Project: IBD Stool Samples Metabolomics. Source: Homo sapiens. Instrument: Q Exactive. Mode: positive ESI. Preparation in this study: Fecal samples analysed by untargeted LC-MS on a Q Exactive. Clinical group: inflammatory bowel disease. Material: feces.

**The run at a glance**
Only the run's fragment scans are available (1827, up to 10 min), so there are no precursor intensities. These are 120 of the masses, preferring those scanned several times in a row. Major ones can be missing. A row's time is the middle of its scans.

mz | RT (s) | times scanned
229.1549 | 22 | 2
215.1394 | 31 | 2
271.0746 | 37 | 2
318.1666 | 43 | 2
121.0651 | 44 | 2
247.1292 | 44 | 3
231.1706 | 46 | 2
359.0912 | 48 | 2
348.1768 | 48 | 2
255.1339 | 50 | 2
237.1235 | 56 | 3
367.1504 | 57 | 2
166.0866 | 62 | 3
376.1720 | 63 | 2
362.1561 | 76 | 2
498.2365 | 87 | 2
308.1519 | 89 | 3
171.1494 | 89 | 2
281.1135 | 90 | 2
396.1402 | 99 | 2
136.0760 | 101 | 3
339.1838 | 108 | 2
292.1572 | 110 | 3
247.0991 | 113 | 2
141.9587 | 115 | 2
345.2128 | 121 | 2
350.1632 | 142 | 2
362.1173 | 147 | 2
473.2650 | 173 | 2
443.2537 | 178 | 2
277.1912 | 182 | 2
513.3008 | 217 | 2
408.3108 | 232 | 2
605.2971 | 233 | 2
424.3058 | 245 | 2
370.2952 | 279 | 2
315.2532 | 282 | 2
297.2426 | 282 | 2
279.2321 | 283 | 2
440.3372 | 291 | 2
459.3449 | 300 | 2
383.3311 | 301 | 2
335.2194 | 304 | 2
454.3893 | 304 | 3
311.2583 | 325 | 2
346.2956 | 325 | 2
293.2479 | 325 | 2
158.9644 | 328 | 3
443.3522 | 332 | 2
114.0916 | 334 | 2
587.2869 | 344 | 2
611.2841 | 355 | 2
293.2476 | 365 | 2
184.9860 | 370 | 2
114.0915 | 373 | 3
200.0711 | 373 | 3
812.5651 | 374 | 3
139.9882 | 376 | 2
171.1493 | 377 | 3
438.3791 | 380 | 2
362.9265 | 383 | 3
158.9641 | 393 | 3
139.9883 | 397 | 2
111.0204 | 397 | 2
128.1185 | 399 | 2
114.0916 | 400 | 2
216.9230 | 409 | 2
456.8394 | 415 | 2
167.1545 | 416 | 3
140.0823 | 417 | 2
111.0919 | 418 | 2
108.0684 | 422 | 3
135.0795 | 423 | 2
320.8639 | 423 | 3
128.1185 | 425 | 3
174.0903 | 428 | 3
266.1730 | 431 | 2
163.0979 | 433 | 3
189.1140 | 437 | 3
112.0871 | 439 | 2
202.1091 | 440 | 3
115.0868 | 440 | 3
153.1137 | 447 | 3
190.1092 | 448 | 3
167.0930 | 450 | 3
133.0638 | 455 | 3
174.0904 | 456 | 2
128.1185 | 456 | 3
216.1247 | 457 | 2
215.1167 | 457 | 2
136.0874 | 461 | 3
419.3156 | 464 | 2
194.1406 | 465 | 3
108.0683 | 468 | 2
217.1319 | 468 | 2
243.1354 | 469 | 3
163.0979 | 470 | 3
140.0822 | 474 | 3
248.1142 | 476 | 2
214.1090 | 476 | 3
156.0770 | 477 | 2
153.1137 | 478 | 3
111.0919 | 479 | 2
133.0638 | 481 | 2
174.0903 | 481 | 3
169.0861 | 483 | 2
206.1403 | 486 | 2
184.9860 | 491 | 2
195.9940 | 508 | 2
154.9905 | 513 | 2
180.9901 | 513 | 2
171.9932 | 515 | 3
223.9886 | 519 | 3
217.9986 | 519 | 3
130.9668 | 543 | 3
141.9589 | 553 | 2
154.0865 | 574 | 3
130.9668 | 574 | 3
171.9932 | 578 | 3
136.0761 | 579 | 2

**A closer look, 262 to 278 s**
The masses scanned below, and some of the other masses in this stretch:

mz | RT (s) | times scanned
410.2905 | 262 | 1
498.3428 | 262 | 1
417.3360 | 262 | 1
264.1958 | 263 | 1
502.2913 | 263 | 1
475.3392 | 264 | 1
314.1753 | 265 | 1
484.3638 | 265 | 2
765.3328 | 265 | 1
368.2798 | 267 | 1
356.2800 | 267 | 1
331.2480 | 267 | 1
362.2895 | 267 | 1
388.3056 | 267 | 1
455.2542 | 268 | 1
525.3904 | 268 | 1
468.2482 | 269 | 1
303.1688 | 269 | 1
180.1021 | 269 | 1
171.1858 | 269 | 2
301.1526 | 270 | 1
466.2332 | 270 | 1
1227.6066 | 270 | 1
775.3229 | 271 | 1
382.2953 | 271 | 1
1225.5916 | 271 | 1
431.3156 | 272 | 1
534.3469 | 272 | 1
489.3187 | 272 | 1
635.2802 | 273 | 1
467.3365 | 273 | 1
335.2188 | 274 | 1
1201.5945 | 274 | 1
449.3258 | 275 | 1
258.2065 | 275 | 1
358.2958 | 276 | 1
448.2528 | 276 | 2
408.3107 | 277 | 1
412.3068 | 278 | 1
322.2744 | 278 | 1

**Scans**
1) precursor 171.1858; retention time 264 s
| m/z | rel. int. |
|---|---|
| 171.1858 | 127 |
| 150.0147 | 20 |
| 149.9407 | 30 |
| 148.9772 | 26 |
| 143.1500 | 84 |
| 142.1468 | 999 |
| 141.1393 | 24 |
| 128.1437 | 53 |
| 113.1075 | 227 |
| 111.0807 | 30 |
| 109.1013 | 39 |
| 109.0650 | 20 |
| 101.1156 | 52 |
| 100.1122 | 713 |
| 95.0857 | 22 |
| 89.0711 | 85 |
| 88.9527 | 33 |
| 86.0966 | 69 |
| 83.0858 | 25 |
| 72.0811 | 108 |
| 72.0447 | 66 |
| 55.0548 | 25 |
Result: C10H23N2+; most likely C10H22N2 as [M+H]+. No structure assigned. Confidence 0.87.
Possible structures for C10H22N2 [M+H]+ (probability): 0.17 N,N,N',N'-tetraethylethene-1,2-diamine, CCN(C=CN(CC)CC)CC; 0.83 other

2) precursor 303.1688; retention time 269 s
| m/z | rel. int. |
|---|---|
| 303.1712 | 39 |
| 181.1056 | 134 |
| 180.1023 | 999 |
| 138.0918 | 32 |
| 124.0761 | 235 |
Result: C17H23N2O3+; most likely C17H22N2O3 as [M+H]+. No structure assigned. Confidence 0.72.

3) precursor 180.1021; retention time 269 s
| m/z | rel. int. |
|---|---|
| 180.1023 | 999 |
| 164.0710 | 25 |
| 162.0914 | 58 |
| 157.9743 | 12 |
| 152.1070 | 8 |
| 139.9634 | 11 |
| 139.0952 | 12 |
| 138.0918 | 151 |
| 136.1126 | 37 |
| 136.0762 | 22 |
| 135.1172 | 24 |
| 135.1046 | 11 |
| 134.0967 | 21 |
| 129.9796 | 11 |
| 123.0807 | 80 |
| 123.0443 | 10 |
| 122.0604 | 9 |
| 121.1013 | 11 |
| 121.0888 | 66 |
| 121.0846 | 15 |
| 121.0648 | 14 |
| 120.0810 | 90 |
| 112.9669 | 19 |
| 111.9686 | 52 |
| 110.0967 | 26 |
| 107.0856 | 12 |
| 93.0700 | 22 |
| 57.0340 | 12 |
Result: Losses from the precursor: H2O to 162.0914, C2H2O to 138.0918, CO2 to 136.1126, C2H4O2 to 120.0810. Composition C10H14NO2+; not identified further. A better scan would help confirm this. Confidence 0.98.

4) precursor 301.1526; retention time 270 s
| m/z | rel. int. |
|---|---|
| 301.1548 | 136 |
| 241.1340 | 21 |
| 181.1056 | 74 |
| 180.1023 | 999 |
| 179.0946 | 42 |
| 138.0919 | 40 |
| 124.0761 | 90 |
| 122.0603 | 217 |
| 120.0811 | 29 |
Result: By mass alone: 124.0761 C7H10NO+, 122.0603 C7H8NO+. Ranked ion formulas (unconfirmed): C10H26N2O6P+, score 0.32; C15H22N2NaO3+, score 0.09. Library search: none.

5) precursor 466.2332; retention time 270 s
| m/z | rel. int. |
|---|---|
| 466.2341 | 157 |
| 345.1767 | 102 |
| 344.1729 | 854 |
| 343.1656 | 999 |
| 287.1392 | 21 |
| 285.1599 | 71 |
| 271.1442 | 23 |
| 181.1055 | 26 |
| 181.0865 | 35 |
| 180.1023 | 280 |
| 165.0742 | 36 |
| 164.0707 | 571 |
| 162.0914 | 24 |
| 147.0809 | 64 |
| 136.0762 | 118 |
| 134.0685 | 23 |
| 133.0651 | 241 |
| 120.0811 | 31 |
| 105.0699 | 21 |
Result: By mass alone: 136.0762 C8H10NO+. No confident formula. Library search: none.

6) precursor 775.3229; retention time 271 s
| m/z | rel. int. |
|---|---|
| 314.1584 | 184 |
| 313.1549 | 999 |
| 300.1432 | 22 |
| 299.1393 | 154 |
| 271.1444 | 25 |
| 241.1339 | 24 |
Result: Composition C40H47N4O12+; not identified further. Confidence 0.97. Likely class: Tetrapyrroles and derivatives.

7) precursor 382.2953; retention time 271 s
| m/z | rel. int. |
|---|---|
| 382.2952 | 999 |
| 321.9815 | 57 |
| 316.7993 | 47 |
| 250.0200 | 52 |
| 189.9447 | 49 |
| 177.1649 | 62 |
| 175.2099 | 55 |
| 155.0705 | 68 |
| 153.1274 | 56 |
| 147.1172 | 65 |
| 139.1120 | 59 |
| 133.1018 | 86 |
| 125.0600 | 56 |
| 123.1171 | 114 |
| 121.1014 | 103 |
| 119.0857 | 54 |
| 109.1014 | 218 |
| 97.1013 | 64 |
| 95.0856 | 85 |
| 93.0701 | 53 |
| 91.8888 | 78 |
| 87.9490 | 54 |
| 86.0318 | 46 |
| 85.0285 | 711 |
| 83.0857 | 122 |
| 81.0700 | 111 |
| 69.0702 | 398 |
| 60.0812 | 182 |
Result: Composition C22H40NO4+; not identified further. Confidence 1.00.

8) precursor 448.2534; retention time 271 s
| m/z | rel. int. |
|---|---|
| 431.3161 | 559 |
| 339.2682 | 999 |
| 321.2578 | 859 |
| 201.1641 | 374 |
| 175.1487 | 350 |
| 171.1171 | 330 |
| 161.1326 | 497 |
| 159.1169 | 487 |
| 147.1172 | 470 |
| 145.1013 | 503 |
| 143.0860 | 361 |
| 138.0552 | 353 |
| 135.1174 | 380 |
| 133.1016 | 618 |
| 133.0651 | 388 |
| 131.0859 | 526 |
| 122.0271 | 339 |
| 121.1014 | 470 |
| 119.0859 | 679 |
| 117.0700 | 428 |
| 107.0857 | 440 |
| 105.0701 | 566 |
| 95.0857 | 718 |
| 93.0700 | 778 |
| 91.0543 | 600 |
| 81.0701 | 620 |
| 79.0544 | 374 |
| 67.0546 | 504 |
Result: By mass alone: 133.1016 C10H13+, 119.0859 C9H11+, 95.0857 C7H11+, 93.0700 C7H9+, 81.0701 C6H9+. Ranked ion formulas (unconfirmed): C25H38NO4S+, score 0.19. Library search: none.

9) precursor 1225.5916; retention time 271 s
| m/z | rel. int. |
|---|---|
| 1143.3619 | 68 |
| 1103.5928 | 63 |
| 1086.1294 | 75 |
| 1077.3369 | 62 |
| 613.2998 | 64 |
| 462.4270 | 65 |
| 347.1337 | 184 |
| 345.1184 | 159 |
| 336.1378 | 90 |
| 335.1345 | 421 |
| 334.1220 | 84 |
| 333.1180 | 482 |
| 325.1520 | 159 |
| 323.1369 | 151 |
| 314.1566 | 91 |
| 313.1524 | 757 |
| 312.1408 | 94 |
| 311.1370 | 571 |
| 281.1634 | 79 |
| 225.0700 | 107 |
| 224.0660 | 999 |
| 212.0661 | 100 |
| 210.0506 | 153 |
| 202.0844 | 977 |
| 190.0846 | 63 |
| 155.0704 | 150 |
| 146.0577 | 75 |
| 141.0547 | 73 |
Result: By mass alone: 155.0704 C8H11O3+, 141.0547 C7H9O3+. No confident formula. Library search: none.

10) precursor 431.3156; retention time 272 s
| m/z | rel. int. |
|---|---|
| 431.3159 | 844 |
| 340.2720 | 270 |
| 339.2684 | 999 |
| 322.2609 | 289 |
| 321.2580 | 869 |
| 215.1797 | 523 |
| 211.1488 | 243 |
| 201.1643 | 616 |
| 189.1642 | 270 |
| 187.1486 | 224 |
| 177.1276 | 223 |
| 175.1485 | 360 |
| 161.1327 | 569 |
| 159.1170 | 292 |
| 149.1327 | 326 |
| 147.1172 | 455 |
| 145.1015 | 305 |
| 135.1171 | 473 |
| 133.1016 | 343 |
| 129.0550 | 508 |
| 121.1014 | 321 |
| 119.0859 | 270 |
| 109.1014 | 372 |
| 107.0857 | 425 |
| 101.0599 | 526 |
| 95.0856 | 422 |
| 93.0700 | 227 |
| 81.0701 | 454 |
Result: Composition C27H43O4+; not identified further. Confidence 0.99. Likely class: Steroids and steroid derivatives. May be an in-source fragment.

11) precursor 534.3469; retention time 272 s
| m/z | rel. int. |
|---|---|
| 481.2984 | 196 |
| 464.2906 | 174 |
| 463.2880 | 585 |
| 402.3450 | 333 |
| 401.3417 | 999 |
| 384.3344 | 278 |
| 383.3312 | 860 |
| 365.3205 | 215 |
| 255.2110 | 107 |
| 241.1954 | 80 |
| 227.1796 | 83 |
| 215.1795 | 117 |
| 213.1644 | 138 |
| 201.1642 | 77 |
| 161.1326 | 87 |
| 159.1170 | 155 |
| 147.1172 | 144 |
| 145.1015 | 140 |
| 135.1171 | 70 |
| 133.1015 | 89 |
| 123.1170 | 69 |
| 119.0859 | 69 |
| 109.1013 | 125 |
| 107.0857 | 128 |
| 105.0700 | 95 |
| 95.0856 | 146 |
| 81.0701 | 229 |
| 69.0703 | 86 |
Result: C27H52NO7S+; most likely C27H48O7S as [M+NH4]+. No structure assigned.

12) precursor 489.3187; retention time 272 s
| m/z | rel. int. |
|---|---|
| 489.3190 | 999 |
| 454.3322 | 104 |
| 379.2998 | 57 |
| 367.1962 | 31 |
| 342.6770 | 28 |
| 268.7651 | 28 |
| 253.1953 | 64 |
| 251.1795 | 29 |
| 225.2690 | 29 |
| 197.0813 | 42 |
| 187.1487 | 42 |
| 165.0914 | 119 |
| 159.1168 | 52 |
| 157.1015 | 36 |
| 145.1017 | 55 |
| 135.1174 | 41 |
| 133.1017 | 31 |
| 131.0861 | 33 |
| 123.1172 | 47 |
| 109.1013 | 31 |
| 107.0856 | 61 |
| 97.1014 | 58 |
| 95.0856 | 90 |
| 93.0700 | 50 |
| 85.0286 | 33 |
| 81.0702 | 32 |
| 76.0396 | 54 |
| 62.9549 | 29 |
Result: C27H46NaO6+; most likely C27H46O6 as [M+Na]+. No structure assigned. This ion alone may not settle the call. Confidence 0.74.

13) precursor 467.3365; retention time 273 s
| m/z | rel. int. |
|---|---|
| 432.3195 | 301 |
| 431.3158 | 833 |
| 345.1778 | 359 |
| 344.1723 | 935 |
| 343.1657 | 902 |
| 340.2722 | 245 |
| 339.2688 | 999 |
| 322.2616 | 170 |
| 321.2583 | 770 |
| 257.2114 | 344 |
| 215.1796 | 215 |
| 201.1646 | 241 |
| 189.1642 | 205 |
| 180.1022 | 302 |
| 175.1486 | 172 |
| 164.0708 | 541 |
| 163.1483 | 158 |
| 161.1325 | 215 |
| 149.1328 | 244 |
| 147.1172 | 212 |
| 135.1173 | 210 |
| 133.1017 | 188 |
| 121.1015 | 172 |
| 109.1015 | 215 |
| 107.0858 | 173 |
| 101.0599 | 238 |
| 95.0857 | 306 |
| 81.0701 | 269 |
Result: Elutes with scan 12, and the two masses fit one molecule, C27H46O6, as [M+Na]+ there and [M+H]+ here. The ion is then C27H47O6+.
Possible structures for C27H46O6 [M+H]+ (probability): 0.07 CC(CCC(=O)OCC(O)CO)C1CCC2C3C(O)CC4CC(O)CCC4(C)C3CCC12C (in silico); 0.05 CC(CCC(=O)OCC(O)CO)C1CCC2C3CC(O)C4CC(O)CCC4(C)C3CCC12C (in silico); 0.88 other

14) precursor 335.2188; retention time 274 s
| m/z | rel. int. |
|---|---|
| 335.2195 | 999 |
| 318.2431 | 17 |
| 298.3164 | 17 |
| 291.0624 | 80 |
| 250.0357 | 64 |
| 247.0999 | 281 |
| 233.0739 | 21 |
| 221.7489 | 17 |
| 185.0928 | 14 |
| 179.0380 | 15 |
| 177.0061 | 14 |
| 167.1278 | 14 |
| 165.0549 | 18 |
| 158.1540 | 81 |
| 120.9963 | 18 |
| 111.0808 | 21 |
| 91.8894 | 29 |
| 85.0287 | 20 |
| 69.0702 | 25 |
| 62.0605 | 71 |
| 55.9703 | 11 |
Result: Tentative composition C18H32NaO4+. A better scan would help confirm this.

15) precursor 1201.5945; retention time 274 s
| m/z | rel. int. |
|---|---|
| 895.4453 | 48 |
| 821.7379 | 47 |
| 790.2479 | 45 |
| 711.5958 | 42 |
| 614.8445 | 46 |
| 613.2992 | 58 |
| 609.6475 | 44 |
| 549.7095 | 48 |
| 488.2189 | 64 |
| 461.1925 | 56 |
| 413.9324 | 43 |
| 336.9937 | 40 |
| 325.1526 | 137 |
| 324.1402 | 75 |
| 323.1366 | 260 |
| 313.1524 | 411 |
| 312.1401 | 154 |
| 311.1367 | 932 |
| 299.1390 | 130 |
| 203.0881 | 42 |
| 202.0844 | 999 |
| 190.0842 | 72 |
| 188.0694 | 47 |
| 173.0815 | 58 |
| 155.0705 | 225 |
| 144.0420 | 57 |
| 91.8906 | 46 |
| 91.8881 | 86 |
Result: By mass alone: 173.0815 C8H13O4+, 155.0705 C8H11O3+. No confident formula. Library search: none.

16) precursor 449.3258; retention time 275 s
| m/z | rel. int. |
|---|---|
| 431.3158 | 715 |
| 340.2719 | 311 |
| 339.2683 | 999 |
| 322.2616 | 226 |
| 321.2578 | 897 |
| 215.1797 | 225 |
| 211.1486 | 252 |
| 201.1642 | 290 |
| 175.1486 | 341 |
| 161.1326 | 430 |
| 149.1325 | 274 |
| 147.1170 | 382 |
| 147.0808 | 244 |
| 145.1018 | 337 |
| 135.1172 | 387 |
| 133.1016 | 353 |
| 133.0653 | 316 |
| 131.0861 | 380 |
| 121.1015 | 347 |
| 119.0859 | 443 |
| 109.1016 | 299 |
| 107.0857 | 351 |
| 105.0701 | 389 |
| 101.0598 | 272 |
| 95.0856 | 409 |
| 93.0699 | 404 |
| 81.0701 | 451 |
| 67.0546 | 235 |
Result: Assigned product ions: 431.3158 C27H43O4+, 339.2683 C24H35O+, 321.2578 C24H33+, 161.1326 C12H17+, 119.0859 C9H11+, 81.0701 C6H9+. Composition C27H45O5+; not identified further. Confidence 0.99.

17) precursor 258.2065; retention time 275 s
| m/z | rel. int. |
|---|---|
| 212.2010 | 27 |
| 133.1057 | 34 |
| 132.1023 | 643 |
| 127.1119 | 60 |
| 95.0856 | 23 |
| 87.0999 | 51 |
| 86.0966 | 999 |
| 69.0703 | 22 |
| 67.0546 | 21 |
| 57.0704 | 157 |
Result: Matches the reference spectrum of Leu-C8:0. Formula C14H27NO3, ion [M+H]+, structure CCCCCCCC(=O)NC(CC(C)C)C(=O)O. Stereochemistry is not determined.

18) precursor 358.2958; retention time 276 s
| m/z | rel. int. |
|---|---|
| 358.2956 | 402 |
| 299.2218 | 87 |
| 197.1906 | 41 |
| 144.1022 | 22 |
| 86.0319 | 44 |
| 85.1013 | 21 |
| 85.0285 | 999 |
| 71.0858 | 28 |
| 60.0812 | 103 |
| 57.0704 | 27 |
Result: Level 3: CAR 13:0 | C20H39NO4 | [M+H]+.

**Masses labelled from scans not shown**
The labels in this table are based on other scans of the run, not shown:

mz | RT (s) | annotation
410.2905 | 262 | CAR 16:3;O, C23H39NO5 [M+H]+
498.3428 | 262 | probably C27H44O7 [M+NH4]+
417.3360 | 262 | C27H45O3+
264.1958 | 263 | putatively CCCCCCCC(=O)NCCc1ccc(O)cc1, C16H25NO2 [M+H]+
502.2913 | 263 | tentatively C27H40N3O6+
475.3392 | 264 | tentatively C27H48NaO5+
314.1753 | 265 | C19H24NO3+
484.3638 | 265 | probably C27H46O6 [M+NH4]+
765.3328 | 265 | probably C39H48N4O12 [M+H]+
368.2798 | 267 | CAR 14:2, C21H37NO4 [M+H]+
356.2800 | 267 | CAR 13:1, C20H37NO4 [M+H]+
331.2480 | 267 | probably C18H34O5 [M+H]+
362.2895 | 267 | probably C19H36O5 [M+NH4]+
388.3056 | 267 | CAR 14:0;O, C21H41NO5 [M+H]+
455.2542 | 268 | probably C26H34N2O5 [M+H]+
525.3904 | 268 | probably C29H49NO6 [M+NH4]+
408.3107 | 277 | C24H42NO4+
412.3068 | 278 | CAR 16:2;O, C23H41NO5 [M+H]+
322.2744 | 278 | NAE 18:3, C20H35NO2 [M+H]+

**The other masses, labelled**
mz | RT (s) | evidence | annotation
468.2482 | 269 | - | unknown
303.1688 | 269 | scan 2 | probably C17H22N2O3 [M+H]+
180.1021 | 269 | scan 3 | probably C10H14NO2+
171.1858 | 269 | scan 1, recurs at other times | probably C10H22N2 [M+H]+ (perhaps background, or a peak's tail)
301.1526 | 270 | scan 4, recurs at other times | unknown (perhaps background, or a peak's tail)
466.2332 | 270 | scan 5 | unknown
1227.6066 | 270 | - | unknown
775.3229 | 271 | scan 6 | C40H47N4O12+
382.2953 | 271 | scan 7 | C22H40NO4+
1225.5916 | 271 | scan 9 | unknown
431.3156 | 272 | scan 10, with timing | probably [M+H-2H2O]+ of the molecule that gives 467.3365 (C27H46O6)
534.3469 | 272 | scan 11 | probably C27H48O7S [M+NH4]+
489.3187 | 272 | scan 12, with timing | probably [M+Na]+ of the molecule that gives 467.3365 (C27H46O6)
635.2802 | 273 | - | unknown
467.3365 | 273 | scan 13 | probably C27H46O6 [M+H]+
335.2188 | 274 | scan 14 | tentatively C18H32NaO4+
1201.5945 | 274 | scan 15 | unknown
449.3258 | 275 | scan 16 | C27H45O5+
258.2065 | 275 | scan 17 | putatively Leu-C8:0 or an isomer, C14H27NO3 [M+H]+
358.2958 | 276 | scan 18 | CAR 13:0, C20H39NO4 [M+H]+
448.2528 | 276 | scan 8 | unknown

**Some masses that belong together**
- At 273 s, 3 masses probably come from one molecule, C27H46O6: 467.3365 [M+H]+, 489.3187 [M+Na]+ and 431.3156 [M+H-2H2O]+.